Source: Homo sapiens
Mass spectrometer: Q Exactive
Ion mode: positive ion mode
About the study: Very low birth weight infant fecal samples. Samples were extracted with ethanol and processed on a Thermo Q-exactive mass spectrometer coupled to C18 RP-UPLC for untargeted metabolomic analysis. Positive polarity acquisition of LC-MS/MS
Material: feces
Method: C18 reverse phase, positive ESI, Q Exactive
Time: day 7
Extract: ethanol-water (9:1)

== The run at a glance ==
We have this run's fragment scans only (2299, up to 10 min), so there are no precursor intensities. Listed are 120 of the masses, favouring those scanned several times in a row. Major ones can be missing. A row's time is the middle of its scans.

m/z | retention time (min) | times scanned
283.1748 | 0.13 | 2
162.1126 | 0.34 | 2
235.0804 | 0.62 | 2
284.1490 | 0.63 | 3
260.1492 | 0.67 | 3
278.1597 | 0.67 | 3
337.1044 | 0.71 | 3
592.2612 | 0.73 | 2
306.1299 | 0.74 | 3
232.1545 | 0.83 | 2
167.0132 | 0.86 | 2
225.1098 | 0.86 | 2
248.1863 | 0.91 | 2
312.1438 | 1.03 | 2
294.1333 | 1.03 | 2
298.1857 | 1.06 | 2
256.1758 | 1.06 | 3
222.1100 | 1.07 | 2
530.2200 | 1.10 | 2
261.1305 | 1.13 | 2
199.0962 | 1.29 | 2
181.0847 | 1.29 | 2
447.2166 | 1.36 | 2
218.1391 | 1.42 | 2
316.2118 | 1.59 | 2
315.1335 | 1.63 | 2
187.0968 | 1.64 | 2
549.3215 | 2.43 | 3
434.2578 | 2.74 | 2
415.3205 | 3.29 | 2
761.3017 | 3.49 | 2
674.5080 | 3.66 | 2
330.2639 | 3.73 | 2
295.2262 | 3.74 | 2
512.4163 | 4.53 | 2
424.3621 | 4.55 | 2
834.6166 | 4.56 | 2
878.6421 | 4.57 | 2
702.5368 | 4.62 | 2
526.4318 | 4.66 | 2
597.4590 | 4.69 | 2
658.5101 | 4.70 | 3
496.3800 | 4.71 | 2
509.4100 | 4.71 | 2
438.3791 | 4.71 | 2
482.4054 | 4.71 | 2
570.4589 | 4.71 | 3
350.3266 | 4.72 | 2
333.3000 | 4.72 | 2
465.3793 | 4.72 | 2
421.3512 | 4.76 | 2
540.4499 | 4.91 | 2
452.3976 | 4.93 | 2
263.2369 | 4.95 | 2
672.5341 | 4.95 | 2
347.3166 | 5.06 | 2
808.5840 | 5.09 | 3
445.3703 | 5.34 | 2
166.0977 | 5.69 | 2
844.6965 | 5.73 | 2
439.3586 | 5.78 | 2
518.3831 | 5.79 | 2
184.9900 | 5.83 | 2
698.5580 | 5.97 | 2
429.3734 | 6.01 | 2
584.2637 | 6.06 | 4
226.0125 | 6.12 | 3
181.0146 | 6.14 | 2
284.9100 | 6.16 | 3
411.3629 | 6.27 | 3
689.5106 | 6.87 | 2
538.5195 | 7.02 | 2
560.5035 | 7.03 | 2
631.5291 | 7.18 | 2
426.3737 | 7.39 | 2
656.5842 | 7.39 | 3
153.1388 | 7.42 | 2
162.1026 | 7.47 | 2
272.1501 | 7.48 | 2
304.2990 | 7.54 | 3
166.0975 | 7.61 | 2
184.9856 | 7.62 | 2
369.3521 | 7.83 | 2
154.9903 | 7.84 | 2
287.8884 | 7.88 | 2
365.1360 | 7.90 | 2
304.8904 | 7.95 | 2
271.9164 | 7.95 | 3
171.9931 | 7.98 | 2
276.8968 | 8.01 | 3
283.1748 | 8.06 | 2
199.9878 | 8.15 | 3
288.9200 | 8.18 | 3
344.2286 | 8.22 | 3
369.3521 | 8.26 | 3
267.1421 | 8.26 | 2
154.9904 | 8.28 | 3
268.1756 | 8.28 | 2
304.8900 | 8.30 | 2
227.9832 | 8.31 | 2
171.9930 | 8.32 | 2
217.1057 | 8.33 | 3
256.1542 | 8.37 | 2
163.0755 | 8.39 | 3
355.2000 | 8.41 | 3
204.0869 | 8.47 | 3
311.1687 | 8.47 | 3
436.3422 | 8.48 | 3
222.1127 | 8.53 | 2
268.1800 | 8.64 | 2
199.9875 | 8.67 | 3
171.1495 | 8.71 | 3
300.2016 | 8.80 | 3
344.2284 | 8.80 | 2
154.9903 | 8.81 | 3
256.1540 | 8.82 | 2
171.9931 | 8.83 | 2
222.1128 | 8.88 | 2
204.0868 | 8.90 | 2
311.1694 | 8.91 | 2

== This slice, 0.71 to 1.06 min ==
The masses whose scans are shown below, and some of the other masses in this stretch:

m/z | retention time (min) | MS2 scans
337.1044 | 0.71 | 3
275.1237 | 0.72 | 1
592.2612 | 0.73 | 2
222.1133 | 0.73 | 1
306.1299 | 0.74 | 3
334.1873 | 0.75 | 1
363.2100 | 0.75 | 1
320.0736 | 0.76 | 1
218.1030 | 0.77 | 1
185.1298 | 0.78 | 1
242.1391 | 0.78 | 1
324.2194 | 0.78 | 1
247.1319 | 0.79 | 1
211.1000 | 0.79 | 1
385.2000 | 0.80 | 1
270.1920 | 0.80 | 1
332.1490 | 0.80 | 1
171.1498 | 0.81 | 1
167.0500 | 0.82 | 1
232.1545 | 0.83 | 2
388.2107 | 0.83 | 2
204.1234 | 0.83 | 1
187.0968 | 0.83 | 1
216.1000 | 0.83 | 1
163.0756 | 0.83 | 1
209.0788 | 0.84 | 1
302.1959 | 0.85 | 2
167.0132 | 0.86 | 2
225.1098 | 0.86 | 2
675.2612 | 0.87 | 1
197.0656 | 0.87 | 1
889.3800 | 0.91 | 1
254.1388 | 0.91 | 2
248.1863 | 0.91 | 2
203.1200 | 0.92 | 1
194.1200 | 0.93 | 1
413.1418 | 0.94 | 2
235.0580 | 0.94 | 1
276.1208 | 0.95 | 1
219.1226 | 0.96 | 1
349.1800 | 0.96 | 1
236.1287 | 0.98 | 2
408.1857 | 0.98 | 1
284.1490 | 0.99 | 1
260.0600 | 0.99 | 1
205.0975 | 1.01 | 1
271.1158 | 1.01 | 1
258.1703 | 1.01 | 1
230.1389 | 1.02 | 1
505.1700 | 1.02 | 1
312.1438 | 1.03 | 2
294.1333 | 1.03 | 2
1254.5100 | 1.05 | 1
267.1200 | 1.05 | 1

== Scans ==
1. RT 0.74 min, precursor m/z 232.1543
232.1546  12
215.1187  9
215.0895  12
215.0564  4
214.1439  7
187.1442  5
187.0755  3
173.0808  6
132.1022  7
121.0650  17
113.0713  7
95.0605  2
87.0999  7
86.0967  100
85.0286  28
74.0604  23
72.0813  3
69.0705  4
The ion is C11H22NO4+. Confidence 1.00.
Peak formulas, by exact mass:
  69.0705: C5H9+
  74.0604: C3H8NO+
  85.0286: C4H5O2+
  86.0967: C5H12N+
  121.0650: C8H9O+
  132.1022: C6H14NO2+
  173.0808: C8H13O4+
  214.1439: C11H20NO3+
  232.1546: C11H22NO4+ precursor

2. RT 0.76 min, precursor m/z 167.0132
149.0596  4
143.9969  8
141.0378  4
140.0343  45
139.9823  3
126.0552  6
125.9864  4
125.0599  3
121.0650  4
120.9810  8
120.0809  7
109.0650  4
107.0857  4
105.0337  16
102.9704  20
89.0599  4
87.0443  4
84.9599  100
Probably not a sample metabolite as such: calcium adduct ion, CaC5H7N2O2+. A better scan would help confirm this. Confidence 0.87.

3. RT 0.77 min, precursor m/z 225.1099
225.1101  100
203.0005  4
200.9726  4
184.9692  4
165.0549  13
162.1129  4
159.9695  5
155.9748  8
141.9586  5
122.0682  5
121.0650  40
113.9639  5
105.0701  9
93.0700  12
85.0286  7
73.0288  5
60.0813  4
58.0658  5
C10H18NaO4+; most likely C10H18O4 as [M+Na]+. No structure assigned. Confidence 0.71.
Peak formulas, by exact mass:
  73.0288: C3H5O2+
  85.0286: C4H5O2+
  93.0700: C7H9+
  105.0701: C8H9+
  121.0650: C8H9O+
  225.1101: C10H18NaO4+ precursor

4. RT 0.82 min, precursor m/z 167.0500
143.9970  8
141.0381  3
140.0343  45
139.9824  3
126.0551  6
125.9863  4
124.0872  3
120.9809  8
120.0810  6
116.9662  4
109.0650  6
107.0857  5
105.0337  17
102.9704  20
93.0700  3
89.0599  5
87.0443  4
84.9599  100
By mass alone: 120.0810 C8H10N+, 89.0599 C4H9O2+.

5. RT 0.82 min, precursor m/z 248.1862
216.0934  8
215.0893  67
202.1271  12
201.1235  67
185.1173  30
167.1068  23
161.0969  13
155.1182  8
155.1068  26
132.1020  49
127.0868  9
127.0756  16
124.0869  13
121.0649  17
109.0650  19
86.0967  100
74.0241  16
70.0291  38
Tentative composition C12H26NO4+. A better scan would help confirm this. Confidence 0.75.
Peak formulas, by exact mass:
  109.0650: C7H9O+
  121.0649: C8H9O+
  127.0756: C7H11O2+
  155.1068: C9H15O2+
  167.1068: C10H15O2+
  185.1173: C10H17O3+

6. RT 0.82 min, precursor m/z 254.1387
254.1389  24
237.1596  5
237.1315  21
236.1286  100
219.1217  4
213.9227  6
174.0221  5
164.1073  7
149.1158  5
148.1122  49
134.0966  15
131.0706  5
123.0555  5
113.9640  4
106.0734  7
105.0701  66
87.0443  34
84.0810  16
C13H20NO4+; most likely C13H19NO4 as [M+H]+. No structure assigned. Confidence 0.94.
Peak formulas, by exact mass:
  84.0810: C5H10N+
  87.0443: C4H7O2+
  105.0701: C8H9+
  131.0706: C6H11O3+
  134.0966: C9H12N+
  148.1122: C10H14N+
  164.1073: C10H14NO+
  236.1286: C13H18NO3+
  254.1389: C13H20NO4+ precursor

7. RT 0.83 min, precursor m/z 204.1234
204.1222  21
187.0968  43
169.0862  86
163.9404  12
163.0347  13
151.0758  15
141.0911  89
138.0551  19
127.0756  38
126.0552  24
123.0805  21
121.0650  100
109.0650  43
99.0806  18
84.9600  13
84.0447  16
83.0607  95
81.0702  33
The ion is C9H18NO4+. Confidence 1.00.
Peak formulas, by exact mass:
  81.0702: C6H9+
  99.0806: C6H11O+
  109.0650: C7H9O+
  121.0650: C8H9O+
  123.0805: C8H11O+
  127.0756: C7H11O2+
  141.0911: C8H13O2+
  151.0758: C9H11O2+
  169.0862: C9H13O3+
  187.0968: C9H15O4+
  204.1222: C9H18NO4+ precursor

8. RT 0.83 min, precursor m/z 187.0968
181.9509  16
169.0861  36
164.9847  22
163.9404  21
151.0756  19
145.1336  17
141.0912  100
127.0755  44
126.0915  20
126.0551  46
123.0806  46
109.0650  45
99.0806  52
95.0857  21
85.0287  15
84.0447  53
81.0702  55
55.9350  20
Precursor loses H2O to 169.0861, CH2O2 to 141.0912, C2H4O2 to 127.0755, CH2O2 + H2O to 123.0806. By mass alone: 95.0857 C7H11+, 85.0287 C4H5O2+, 81.0702 C6H9+.

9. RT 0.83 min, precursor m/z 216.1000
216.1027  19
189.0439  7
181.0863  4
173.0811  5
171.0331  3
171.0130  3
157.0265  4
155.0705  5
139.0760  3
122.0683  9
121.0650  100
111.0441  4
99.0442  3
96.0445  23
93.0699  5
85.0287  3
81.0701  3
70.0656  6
C13H14NO2+; most likely C13H13NO2 as [M+H]+. No structure assigned. Confidence 0.80.
Peak formulas, by exact mass:
  70.0656: C4H8N+
  93.0699: C7H9+
  96.0445: C5H6NO+
  111.0441: C6H7O2+
  121.0650: C8H9O+
  216.1027: C13H14NO2+ precursor

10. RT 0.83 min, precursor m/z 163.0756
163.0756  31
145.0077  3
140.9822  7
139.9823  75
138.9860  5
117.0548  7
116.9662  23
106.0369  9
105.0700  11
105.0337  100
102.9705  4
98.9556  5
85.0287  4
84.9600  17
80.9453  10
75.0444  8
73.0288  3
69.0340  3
The ion is C10H11O2+. May be an in-source fragment.

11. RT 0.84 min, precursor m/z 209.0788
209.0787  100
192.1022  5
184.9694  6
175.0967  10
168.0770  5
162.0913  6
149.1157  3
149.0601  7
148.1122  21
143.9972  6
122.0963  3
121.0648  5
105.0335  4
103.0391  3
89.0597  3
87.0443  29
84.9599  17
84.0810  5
By mass alone: 103.0391 C4H7O3+, 89.0597 C4H9O2+, 87.0443 C4H7O2+.

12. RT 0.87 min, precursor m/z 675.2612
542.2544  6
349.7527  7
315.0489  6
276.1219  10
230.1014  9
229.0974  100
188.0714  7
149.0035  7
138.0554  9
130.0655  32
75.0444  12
Tentative composition C29H43N2O16+. Confidence 0.67.
Peak formulas, by exact mass:
  75.0444: C3H7O2+
  130.0655: C9H8N+
  138.0554: C7H8NO2+
  188.0714: C11H10NO2+
  229.0974: C13H13N2O2+
  276.1219: C15H18NO4+
  315.0489: C16H11O7+

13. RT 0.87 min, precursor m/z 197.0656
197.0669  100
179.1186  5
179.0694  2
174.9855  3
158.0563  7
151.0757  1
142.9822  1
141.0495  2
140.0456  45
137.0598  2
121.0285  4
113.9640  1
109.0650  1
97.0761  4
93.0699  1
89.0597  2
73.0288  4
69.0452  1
Tentatively 1,7-dimethyluric acid, Cn1c(=O)[nH]c2[nH]c(=O)n(C)c2c1=O or a related isomer (C7H8N4O3, [M+H]+). Confidence 0.54.
Candidates for C7H8N4O3 [M+H]+, with the chance of each:
  1,7-dimethyluric acid, Cn1c(=O)[nH]c2[nH]c(=O)n(C)c2c1=O: 0.49
  1,9-dimethyluric acid, Cn1c(=O)[nH]c2c([nH]c(=O)n2C)c1=O: 0.05
  1,3-dimethyluric acid, Cn1c(=O)c2[nH]c(=O)[nH]c2n(C)c1=O: 0.03
  something else: 0.43
Peak formulas, by exact mass:
  73.0288: C3H5O2+
  97.0761: C5H9N2+
  140.0456: C5H6N3O2+
  158.0563: C5H8N3O3+
  197.0669: C7H9N4O3+ precursor

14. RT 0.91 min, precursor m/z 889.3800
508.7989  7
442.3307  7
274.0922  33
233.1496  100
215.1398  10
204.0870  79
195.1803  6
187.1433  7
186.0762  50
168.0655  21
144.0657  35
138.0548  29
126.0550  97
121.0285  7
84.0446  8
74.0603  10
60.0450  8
Tentative composition C35H61N4O22+. Confidence 0.71.
Peak formulas, by exact mass:
  60.0450: C2H6NO+
  74.0603: C3H8NO+
  84.0446: C4H6NO+
  121.0285: C7H5O2+
  126.0550: C6H8NO2+
  138.0548: C7H8NO2+
  144.0657: C6H10NO3+
  168.0655: C8H10NO3+
  186.0762: C8H12NO4+
  187.1433: C9H19N2O2+
  204.0870: C8H14NO5+
  215.1398: C10H19N2O3+
  233.1496: C10H21N2O4+
  274.0922: C11H16NO7+

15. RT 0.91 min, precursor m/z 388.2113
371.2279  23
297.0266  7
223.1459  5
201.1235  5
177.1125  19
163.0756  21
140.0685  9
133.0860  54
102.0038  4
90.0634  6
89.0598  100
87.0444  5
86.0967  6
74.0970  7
Tentative composition C22H30NO5+. Confidence 0.64.
Peak formulas, by exact mass:
  74.0970: C4H12N+
  86.0967: C5H12N+
  87.0444: C4H7O2+
  163.0756: C10H11O2+

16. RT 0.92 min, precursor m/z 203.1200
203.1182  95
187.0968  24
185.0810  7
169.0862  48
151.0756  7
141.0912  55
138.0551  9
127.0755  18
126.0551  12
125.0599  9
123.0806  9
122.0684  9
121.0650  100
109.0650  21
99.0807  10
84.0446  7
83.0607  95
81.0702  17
C12H15N2O+; most likely C12H14N2O as [M+H]+. No structure assigned. Confidence 0.87.
Peak formulas, by exact mass:
  81.0702: C6H9+
  83.0607: C4H7N2+
  84.0446: C4H6NO+
  99.0807: C6H11O+
  109.0650: C7H9O+
  121.0650: C8H9O+
  123.0806: C8H11O+
  203.1182: C12H15N2O+ precursor

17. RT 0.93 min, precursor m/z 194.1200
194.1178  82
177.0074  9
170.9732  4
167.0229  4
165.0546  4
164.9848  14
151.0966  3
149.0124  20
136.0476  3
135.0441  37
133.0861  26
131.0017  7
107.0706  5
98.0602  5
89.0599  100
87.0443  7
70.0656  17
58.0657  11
C11H16NO2+; most likely C11H15NO2 as [M+H]+. No structure assigned. Confidence 0.86.
Peak formulas, by exact mass:
  58.0657: C3H8N+
  70.0656: C4H8N+
  87.0443: C4H7O2+
  98.0602: C5H8NO+
  135.0441: C8H7O2+
  194.1178: C11H16NO2+ precursor

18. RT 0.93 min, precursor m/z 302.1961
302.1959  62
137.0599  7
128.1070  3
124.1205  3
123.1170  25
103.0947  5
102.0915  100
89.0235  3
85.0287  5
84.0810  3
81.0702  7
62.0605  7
Tentatively CC1(C)CC(OC(=O)CCC(=O)O)CC(C)(C)N1CCO (C15H27NO5, [M+H]+). Confidence 0.65.
Candidates for C15H27NO5 [M+H]+, with the chance of each:
  CC1(C)CC(OC(=O)CCC(=O)O)CC(C)(C)N1CCO: 0.65
  CC1(C)CC(O)CC(C)(C)N1CCOC(=O)CCC(=O)O: 0.05
  CCON1C(C)(C)CC(OC(=O)CCC(=O)O)CC1(C)C: 0.04
  CC(O)N1C(C)(C)CC(OC(=O)CCC(=O)O)CC1(C)C: 0.03
  something else: 0.23
Peak formulas, by exact mass:
  62.0605: C2H8NO+
  81.0702: C6H9+
  85.0287: C4H5O2+
  102.0915: C5H12NO+
  123.1170: C9H15+
  137.0599: C8H9O2+
  302.1959: C15H28NO5+ precursor

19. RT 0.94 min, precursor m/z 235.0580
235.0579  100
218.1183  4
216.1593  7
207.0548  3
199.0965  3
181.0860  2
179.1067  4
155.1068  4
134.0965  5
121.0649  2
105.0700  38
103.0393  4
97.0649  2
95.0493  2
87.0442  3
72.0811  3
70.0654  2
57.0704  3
Tentative composition C10H12NaO5+. This ion alone may not settle the call. Confidence 0.67.
Peak formulas, by exact mass:
  57.0704: C4H9+
  87.0442: C4H7O2+
  95.0493: C6H7O+
  97.0649: C6H9O+
  103.0393: C4H7O3+
  105.0700: C8H9+
  121.0649: C8H9O+
  235.0579: C10H12NaO5+ precursor

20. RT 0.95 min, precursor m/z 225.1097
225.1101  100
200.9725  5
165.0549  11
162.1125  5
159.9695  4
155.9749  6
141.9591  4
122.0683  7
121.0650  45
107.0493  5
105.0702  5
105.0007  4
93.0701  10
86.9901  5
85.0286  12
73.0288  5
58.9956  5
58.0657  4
C10H18NaO4+; most likely C10H18O4 as [M+Na]+. No structure assigned. Confidence 0.80.
Peak formulas, by exact mass:
  73.0288: C3H5O2+
  85.0286: C4H5O2+
  93.0701: C7H9+
  105.0702: C8H9+
  107.0493: C7H7O+
  121.0650: C8H9O+
  225.1101: C10H18NaO4+ precursor

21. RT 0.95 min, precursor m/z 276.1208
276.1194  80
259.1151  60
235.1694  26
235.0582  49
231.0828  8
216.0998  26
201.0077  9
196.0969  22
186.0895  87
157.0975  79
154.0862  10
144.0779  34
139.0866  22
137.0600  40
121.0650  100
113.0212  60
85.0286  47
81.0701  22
Elutes with scan 6, and together they fit one molecule, C13H19NO4, as [M+H]+ there and [M+Na]+ here. The ion is then C13H19NNaO4+.
Peak formulas, by exact mass:
  81.0701: C6H9+
  85.0286: C4H5O2+
  113.0212: C3H6NaO3+
  121.0650: C8H9O+
  137.0600: C8H9O2+
  144.0779: C8H11NNa+
  154.0862: C8H12NO2+
  186.0895: C10H13NNaO+
  196.0969: C10H14NO3+
  216.0998: C11H15NNaO2+
  276.1194: C13H19NNaO4+ precursor

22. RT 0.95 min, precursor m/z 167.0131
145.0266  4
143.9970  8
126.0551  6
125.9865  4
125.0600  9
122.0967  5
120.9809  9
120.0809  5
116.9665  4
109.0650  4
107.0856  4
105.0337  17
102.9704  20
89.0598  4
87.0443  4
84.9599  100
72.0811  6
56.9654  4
Likely inorganic or metal-containing ion. A better scan would help confirm this. Confidence 0.78.

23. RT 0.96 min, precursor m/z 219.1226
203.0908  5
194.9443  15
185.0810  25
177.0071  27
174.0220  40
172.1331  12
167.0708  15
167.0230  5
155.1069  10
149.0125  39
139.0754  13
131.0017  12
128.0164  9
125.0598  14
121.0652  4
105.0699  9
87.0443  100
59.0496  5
Tentative composition C10H19O5+. Confidence 0.55.
Peak formulas, by exact mass:
  59.0496: C3H7O+
  87.0443: C4H7O2+
  105.0699: C8H9+
  121.0652: C8H9O+
  125.0598: C7H9O2+
  139.0754: C8H11O2+
  155.1069: C9H15O2+
  167.0708: C9H11O3+
  185.0810: C9H13O4+
  203.0908: C9H15O5+

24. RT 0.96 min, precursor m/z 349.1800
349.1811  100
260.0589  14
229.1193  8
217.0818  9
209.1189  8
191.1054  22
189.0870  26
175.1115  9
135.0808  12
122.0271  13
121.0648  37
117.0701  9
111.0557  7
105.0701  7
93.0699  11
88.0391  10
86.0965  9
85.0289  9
By mass alone: 135.0808 C9H11O+, 117.0701 C9H9+, 111.0557 C5H7N2O+, 105.0701 C8H9+, 93.0699 C7H9+, 88.0391 C3H6NO2+, 86.0965 C5H12N+, 85.0289 C4H5O2+.

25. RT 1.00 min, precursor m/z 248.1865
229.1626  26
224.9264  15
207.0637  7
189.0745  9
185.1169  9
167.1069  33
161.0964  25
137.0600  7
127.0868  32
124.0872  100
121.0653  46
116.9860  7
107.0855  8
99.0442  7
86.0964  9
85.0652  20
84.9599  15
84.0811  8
Tentative composition C12H26NO4+.

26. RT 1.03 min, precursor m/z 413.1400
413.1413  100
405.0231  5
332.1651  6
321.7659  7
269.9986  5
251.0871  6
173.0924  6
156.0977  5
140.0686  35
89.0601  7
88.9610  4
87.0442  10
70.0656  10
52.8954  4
Precursor loses C6H10O5 to 251.0871. By mass alone: 89.0601 C4H9O2+, 87.0442 C4H7O2+, 70.0656 C4H8N+.

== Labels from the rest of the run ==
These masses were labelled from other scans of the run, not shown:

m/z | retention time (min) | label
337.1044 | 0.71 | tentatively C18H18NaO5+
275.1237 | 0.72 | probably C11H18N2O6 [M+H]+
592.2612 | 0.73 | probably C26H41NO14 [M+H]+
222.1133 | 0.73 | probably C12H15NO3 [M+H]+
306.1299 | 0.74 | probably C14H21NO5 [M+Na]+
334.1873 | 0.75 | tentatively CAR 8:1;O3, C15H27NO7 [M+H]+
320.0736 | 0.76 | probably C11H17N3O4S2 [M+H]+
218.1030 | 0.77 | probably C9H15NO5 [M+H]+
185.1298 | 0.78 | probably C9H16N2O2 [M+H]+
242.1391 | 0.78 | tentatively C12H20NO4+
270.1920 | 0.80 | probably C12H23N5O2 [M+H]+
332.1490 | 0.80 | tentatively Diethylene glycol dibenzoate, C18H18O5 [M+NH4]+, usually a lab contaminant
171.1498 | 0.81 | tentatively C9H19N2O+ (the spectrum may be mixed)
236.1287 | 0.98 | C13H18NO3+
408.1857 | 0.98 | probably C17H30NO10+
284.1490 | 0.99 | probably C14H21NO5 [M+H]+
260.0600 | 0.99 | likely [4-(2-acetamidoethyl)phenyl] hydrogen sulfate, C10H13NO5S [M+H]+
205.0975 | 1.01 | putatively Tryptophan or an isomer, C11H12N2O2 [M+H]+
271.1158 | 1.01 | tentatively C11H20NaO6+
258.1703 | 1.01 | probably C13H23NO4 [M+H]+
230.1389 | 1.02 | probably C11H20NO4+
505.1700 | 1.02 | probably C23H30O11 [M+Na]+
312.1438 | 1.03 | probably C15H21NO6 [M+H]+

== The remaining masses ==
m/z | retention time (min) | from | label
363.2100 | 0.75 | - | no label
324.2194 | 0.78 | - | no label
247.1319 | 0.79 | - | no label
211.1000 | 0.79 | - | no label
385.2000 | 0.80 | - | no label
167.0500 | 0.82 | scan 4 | no label
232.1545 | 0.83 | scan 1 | C11H22NO4+
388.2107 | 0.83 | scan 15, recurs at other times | tentatively C22H30NO5+ (perhaps background, or a peak's tail)
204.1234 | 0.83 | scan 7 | C9H18NO4+
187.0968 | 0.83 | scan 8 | no label
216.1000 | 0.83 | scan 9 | probably C13H13NO2 [M+H]+
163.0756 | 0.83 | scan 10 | probably C10H11O2+
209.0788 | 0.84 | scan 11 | no label
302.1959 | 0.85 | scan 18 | tentatively CC1(C)CC(OC(=O)CCC(=O)O)CC(C)(C)N1CCO, C15H27NO5 [M+H]+, usually a lab contaminant
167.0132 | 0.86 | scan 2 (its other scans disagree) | probably a calcium adduct ion
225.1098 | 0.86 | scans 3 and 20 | probably C10H18O4 [M+Na]+
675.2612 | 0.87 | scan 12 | tentatively C29H43N2O16+
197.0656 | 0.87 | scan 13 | tentatively 1,7-dimethyluric acid or an isomer, C7H8N4O3 [M+H]+
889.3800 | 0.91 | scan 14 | tentatively C35H61N4O22+
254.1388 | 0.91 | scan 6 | probably C13H19NO4 [M+H]+
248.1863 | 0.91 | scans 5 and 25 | tentatively C12H26NO4+
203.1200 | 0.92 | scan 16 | probably C12H14N2O [M+H]+
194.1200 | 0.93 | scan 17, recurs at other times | probably C11H15NO2 [M+H]+ (perhaps background, or a peak's tail)
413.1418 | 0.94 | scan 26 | no label
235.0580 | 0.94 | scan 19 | tentatively C10H12NaO5+
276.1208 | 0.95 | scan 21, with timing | probably [M+Na]+ of the molecule that gives 254.1388 (C13H19NO4)
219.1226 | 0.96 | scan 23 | tentatively C10H19O5+
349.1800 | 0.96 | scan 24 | no label
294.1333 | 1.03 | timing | probably [M+H-H2O]+ of the molecule that gives 312.1438 (C15H21NO6)
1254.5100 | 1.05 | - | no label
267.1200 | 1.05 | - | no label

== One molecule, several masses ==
- At 0.91 min, 2 masses probably come from one molecule, C13H19NO4: 254.1388 [M+H]+ and 276.1208 [M+Na]+.
- At 1.03 min, 2 masses probably come from one molecule, C15H21NO6: 312.1438 [M+H]+ and 294.1333 [M+H-H2O]+.